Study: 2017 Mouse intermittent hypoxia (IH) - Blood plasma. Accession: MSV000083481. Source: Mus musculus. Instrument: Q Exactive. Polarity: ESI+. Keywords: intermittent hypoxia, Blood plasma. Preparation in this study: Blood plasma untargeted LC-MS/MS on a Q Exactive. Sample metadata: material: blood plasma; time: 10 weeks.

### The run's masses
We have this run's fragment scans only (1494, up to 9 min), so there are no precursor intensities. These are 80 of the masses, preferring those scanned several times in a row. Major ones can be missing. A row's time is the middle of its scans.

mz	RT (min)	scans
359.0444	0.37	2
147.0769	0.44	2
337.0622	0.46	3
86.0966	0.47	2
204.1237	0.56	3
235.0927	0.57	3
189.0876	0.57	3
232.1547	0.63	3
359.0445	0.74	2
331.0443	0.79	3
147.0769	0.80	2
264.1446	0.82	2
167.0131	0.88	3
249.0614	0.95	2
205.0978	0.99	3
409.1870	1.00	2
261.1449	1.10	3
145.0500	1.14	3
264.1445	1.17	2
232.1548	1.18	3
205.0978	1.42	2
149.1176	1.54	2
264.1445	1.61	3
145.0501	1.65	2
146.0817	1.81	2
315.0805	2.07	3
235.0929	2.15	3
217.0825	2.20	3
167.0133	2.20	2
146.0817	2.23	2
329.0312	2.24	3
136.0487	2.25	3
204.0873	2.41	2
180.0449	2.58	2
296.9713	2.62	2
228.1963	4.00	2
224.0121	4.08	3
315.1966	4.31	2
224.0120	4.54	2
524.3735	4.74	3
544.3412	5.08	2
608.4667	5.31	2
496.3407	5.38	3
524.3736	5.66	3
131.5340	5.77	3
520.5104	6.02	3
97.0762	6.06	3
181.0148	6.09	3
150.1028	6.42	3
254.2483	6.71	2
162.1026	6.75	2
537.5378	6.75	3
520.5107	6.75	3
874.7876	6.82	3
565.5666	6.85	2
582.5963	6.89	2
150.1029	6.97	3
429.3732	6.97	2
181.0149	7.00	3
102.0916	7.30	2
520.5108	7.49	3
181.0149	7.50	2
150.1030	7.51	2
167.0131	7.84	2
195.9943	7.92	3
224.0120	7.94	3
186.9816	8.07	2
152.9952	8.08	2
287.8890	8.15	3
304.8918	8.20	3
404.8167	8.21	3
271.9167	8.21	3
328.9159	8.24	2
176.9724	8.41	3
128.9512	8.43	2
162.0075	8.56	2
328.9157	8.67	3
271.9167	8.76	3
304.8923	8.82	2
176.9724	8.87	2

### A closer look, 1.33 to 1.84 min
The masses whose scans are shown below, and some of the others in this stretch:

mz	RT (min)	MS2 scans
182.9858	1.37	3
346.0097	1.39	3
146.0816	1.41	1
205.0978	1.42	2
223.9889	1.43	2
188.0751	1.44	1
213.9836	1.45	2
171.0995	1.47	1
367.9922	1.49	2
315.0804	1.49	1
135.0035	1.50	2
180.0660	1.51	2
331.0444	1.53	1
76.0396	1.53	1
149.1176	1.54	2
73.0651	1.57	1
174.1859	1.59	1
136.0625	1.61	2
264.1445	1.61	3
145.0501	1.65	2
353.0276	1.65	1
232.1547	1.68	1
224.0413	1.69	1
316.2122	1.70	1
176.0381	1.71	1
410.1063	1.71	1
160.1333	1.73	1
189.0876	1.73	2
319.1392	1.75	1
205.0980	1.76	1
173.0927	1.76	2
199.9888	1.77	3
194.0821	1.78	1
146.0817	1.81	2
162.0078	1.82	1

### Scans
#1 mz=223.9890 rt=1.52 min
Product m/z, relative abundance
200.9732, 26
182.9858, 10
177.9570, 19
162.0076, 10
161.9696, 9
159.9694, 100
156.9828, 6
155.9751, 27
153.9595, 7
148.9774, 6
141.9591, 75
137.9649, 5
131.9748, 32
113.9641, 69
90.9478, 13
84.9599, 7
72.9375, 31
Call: Likely inorganic or metal-containing ion. (p = 0.80)

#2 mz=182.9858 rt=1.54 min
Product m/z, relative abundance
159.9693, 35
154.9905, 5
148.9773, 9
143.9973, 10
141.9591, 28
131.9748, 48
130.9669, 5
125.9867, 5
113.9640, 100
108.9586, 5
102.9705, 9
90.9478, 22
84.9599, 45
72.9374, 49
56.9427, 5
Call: Likely inorganic or metal-containing ion. (p = 0.80)

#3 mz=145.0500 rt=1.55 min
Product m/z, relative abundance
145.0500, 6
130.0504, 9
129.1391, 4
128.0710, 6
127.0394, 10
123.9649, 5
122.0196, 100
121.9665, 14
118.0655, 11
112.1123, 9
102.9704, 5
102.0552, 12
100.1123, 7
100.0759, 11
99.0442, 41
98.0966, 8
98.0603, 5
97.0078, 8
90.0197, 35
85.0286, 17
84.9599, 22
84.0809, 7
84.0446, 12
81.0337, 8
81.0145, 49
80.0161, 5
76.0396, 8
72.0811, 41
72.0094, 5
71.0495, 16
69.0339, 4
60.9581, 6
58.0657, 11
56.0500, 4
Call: The ion is C6H9O4+. Some main peaks are unassigned, so the spectrum may be mixed.

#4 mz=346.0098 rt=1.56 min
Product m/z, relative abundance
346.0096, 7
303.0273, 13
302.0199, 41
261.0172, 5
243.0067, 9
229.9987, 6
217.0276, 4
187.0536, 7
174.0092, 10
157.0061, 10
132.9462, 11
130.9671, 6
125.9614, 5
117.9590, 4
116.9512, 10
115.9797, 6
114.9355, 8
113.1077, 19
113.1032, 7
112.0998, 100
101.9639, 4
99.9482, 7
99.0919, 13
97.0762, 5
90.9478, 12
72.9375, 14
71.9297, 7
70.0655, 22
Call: Likely iron adduct ion: FeC10H14N2O8+. (p = 0.61)

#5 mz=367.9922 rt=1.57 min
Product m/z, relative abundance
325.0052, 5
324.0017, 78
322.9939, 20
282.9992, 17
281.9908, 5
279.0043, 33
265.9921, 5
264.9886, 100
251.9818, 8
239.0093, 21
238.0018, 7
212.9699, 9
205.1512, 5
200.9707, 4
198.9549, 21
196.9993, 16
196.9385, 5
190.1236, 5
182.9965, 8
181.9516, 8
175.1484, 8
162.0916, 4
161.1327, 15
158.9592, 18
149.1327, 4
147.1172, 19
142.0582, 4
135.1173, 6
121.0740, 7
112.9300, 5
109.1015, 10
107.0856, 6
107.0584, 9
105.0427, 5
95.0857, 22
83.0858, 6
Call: Likely metal adduct ion. This scan alone may not settle the call. (p = 0.77)

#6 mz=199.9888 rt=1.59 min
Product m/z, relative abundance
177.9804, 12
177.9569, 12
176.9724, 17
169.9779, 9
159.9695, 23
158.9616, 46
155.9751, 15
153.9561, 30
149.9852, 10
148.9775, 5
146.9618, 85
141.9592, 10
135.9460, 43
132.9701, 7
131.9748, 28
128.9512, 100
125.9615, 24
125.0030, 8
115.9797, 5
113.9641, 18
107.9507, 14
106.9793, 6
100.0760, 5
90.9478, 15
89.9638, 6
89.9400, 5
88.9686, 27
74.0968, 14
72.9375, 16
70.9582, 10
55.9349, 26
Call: Likely inorganic or metal-containing ion. (p = 0.80)

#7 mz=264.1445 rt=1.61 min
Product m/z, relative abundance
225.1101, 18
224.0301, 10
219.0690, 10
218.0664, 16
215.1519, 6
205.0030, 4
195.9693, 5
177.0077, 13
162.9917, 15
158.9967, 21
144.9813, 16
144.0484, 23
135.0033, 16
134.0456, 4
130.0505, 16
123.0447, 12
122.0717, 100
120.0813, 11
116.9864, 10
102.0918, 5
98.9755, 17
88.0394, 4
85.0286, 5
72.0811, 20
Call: Small ions: 130.0505 C5H8NO3+, 72.0811 C4H10N+.

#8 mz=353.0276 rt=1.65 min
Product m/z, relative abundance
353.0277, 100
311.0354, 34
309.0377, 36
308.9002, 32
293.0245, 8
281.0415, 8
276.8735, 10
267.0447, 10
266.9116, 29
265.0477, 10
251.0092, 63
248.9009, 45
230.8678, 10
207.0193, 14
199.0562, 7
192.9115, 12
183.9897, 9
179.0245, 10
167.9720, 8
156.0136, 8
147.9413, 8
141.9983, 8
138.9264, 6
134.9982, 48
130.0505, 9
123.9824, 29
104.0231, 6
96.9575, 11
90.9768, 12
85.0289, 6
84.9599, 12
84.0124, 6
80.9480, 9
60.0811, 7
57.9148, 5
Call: Ion formula probably C16H10NaO8+. Another ion of the same compound would help confirm this. Some main peaks are unassigned, so the spectrum may be mixed.

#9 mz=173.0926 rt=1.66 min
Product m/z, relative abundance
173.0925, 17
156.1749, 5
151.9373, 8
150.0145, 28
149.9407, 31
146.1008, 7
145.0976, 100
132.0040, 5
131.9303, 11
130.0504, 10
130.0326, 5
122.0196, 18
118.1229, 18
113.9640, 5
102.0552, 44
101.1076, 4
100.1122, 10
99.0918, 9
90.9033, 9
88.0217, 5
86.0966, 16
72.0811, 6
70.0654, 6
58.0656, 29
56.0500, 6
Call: Ion formula probably C7H13N2O3+. (p = 0.71). Likely class: Carboxylic acids and derivatives.
Peak assignments: 56.0500 C3H6N+ loss of C4H7NO3 | 58.0656 C3H8N+ loss of C4H5NO3 | 70.0654 C4H8N+ loss of C3H5NO3 | 72.0811 C4H10N+ loss of C3H3NO3 | 86.0966 C5H12N+ loss of C2HNO3 | 99.0918 C5H11N2+ loss of C2H2O3 | 101.1076 C5H13N2+ loss of C2O3 | 102.0552 C4H8NO2+ loss of C3H5NO | 130.0504 C5H8NO3+ loss of C2H5N | 145.0976 C6H13N2O2+ loss of CO | 173.0925 precursor

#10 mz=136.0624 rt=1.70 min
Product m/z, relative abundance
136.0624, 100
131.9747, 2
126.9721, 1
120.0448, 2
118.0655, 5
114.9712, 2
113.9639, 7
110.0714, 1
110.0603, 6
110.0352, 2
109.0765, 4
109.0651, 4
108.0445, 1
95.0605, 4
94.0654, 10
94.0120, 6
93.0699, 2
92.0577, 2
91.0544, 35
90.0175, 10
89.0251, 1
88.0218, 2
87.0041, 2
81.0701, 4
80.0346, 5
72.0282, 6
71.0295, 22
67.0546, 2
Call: Ion formula probably C5H6N5+.

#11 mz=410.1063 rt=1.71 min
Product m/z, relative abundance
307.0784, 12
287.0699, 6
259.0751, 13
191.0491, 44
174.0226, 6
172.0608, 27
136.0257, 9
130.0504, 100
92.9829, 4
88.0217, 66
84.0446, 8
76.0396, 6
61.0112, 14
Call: Likely formula C14H23N3O7S2 ([M+H]+, ion C14H24N3O7S2+). (p = 0.99). Likely class: Carboxylic acids and derivatives.
Peak assignments: 61.0112 C2H5S+ | 76.0396 C2H6NO2+ | 84.0446 C4H6NO+ | 88.0217 C3H6NS+ | 130.0504 C5H8NO3+ | 136.0257 C4H10NS2+ | 172.0608 C7H10NO4+ | 174.0226 C6H8NO3S+ | 259.0751 C10H15N2O4S+ loss of C4H9NO3S | 287.0699 C11H15N2O5S+ loss of C3H9NO2S | 307.0784 C11H19N2O4S2+ loss of C3H5NO3
Possible structures for C14H23N3O7S2 [M+H]+ (probability): 0.21 CSCSCC(NC(=O)CCC(NC(C)=O)C(=O)O)C(=O)NCC(=O)O (in silico) | 0.08 CSCSCC(NC(=O)C(CCC(=O)O)NC(C)=O)C(=O)NCC(=O)O | 0.71 something else

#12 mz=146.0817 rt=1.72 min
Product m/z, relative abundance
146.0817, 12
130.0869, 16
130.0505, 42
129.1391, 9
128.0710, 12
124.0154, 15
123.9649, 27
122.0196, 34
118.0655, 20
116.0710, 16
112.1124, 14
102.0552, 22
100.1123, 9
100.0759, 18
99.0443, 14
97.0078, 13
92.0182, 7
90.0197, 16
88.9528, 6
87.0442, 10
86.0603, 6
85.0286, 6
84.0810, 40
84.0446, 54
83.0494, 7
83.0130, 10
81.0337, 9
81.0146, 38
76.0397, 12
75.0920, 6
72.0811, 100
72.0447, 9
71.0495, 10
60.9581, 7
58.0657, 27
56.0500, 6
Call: Likely formula C6H11NO3 ([M+H]+, ion C6H12NO3+). (p = 0.89).
Peak assignments: 56.0500 C3H6N+ loss of C3H6O3 | 58.0657 C3H8N+ loss of C3H4O3 | 71.0495 C4H7O+ loss of C2H5NO2 | 72.0447 C3H6NO+ loss of C3H6O2 | 72.0811 C4H10N+ loss of C2H2O3 | 76.0397 C2H6NO2+ loss of C4H6O | 81.0337 C5H5O+ | 83.0130 C4H3O2+ | 83.0494 C5H7O+ loss of CH5NO2 | 84.0446 C4H6NO+ loss of C2H6O2 | 84.0810 C5H10N+ loss of CH2O3 | 85.0286 C4H5O2+ loss of C2H7NO | 86.0603 C4H8NO+ loss of C2H4O2 | 87.0442 C4H7O2+ loss of C2H5NO | 90.0197 C2H4NO3+ loss of C4H8 | 99.0443 C5H7O2+ loss of CH5NO | 100.0759 C5H10NO+ loss of CH2O2 | 102.0552 C4H8NO2+ loss of C2H4O | 116.0710 C5H10NO2+ loss of CH2O | 128.0710 C6H10NO2+ loss of H2O | 130.0505 C5H8NO3+ loss of CH4 | 146.0817 precursor

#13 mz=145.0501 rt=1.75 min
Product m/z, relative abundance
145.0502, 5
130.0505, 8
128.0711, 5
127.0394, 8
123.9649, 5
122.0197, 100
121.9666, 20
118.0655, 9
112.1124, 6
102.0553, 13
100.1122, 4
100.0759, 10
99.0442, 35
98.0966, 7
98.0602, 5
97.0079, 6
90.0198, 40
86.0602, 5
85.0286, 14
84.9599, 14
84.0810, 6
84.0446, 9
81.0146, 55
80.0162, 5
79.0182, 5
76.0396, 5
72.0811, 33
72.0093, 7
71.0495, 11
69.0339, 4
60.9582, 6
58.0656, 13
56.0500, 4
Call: The ion is C6H9O4+. Some main peaks are unassigned, so the spectrum may be mixed.

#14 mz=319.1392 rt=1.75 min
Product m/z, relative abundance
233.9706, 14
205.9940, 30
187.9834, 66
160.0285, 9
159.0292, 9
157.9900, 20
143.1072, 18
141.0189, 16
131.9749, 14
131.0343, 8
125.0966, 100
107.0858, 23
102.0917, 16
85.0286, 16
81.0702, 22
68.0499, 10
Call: Likely formula C14H22O8 ([M+H]+, ion C14H23O8+). (p = 0.74).
Peak assignments: 81.0702 C6H9+ | 85.0286 C4H5O2+ | 107.0858 C8H11+ | 125.0966 C8H13O+ loss of C6H10O7 | 131.0343 C5H7O4+ loss of C9H16O4 | 141.0189 C6H5O4+ loss of C8H18O4 | 143.1072 C8H15O2+ loss of C6H8O6 | 159.0292 C6H7O5+ loss of C8H16O3

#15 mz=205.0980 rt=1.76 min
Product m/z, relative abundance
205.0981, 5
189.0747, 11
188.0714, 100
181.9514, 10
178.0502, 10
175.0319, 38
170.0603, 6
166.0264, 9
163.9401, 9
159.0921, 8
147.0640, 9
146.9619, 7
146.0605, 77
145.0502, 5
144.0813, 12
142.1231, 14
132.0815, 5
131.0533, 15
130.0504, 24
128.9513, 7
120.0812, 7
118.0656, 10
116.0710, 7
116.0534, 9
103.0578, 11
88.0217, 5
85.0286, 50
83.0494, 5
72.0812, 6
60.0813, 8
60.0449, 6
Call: Tentatively Tryptophan, NC(Cc1c[nH]c2ccccc12)C(=O)O (C11H12N2O2, [M+H]+). (p = 0.52). Likely class: Indoles and derivatives.
Peak assignments: 60.0449 C2H6NO+ loss of C9H7NO | 83.0494 C5H7O+ loss of C6H6N2O | 85.0286 C4H5O2+ loss of C7H8N2 | 116.0710 C5H10NO2+ loss of C6H3N | 118.0656 C8H8N+ loss of C3H5NO2 | 120.0812 C8H10N+ loss of C3H3NO2 | 132.0815 C9H10N+ loss of C2H3NO2 | 144.0813 C10H10N+ loss of CH3NO2 | 146.0605 C9H8NO+ loss of C2H5NO | 159.0921 C10H11N2+ loss of CH2O2 | 170.0603 C11H8NO+ loss of H2O + NH3 | 188.0714 C11H10NO2+ loss of NH3 | 205.0981 precursor
Possible structures for C11H12N2O2 [M+H]+ (probability): 0.52 Tryptophan, NC(Cc1c[nH]c2ccccc12)C(=O)O | 0.03 2-(1H-indol-3-ylmethylamino)acetic acid, O=C(O)CNCc1c[nH]c2ccccc12 | 0.45 something else

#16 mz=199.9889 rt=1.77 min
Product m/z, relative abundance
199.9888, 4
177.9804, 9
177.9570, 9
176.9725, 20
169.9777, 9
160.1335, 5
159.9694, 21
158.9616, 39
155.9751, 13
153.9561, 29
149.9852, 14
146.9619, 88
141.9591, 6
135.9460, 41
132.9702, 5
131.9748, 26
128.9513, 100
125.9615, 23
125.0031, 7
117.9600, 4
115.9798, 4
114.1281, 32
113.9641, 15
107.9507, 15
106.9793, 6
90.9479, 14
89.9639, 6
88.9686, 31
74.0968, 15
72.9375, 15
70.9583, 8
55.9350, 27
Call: Likely inorganic or metal-containing ion. (p = 0.80)

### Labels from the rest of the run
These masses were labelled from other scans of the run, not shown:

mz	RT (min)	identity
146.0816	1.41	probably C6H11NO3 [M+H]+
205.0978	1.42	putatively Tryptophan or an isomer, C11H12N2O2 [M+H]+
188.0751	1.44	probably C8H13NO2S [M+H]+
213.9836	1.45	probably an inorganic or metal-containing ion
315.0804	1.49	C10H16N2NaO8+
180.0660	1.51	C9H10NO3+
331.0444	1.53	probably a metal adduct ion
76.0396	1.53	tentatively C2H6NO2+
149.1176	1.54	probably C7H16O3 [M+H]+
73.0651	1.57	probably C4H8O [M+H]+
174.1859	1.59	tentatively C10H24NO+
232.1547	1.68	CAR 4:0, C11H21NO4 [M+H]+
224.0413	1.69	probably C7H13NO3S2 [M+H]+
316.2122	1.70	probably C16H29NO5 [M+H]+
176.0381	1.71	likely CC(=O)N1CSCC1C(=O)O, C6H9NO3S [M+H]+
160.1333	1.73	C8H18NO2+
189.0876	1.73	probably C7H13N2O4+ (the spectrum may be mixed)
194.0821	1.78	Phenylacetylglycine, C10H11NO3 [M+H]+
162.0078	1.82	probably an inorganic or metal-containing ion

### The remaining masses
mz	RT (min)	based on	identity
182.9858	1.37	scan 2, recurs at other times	probably an inorganic or metal-containing ion (perhaps background, or a peak's tail)
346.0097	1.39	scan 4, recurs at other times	probably an iron adduct ion (perhaps background, or a peak's tail)
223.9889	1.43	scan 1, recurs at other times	probably an inorganic or metal-containing ion (perhaps background, or a peak's tail)
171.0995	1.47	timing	probably [M+Na]+ of the molecule that gives 149.1176 (C7H16O3)
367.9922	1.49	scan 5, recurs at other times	probably a metal adduct ion (perhaps background, or a peak's tail)
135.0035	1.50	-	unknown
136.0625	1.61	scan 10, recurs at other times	tentatively C5H6N5+ (perhaps background, or a peak's tail)
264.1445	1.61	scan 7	unknown
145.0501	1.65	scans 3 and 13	probably C6H9O4+ (the spectrum may be mixed)
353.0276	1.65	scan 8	tentatively C16H10NaO8+ (the spectrum may be mixed)
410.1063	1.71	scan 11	probably C14H23N3O7S2 [M+H]+
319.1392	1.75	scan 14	probably C14H22O8 [M+H]+
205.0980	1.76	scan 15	tentatively Tryptophan, C11H12N2O2 [M+H]+
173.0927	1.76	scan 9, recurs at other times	tentatively C7H13N2O3+ (perhaps background, or a peak's tail)
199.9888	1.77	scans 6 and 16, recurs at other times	probably an inorganic or metal-containing ion (perhaps background, or a peak's tail)
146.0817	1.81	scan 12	probably C6H11NO3 [M+H]+

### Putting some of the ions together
- At 1.54 min, 2 masses probably come from one molecule, C7H16O3: 149.1176 [M+H]+ and 171.0995 [M+Na]+.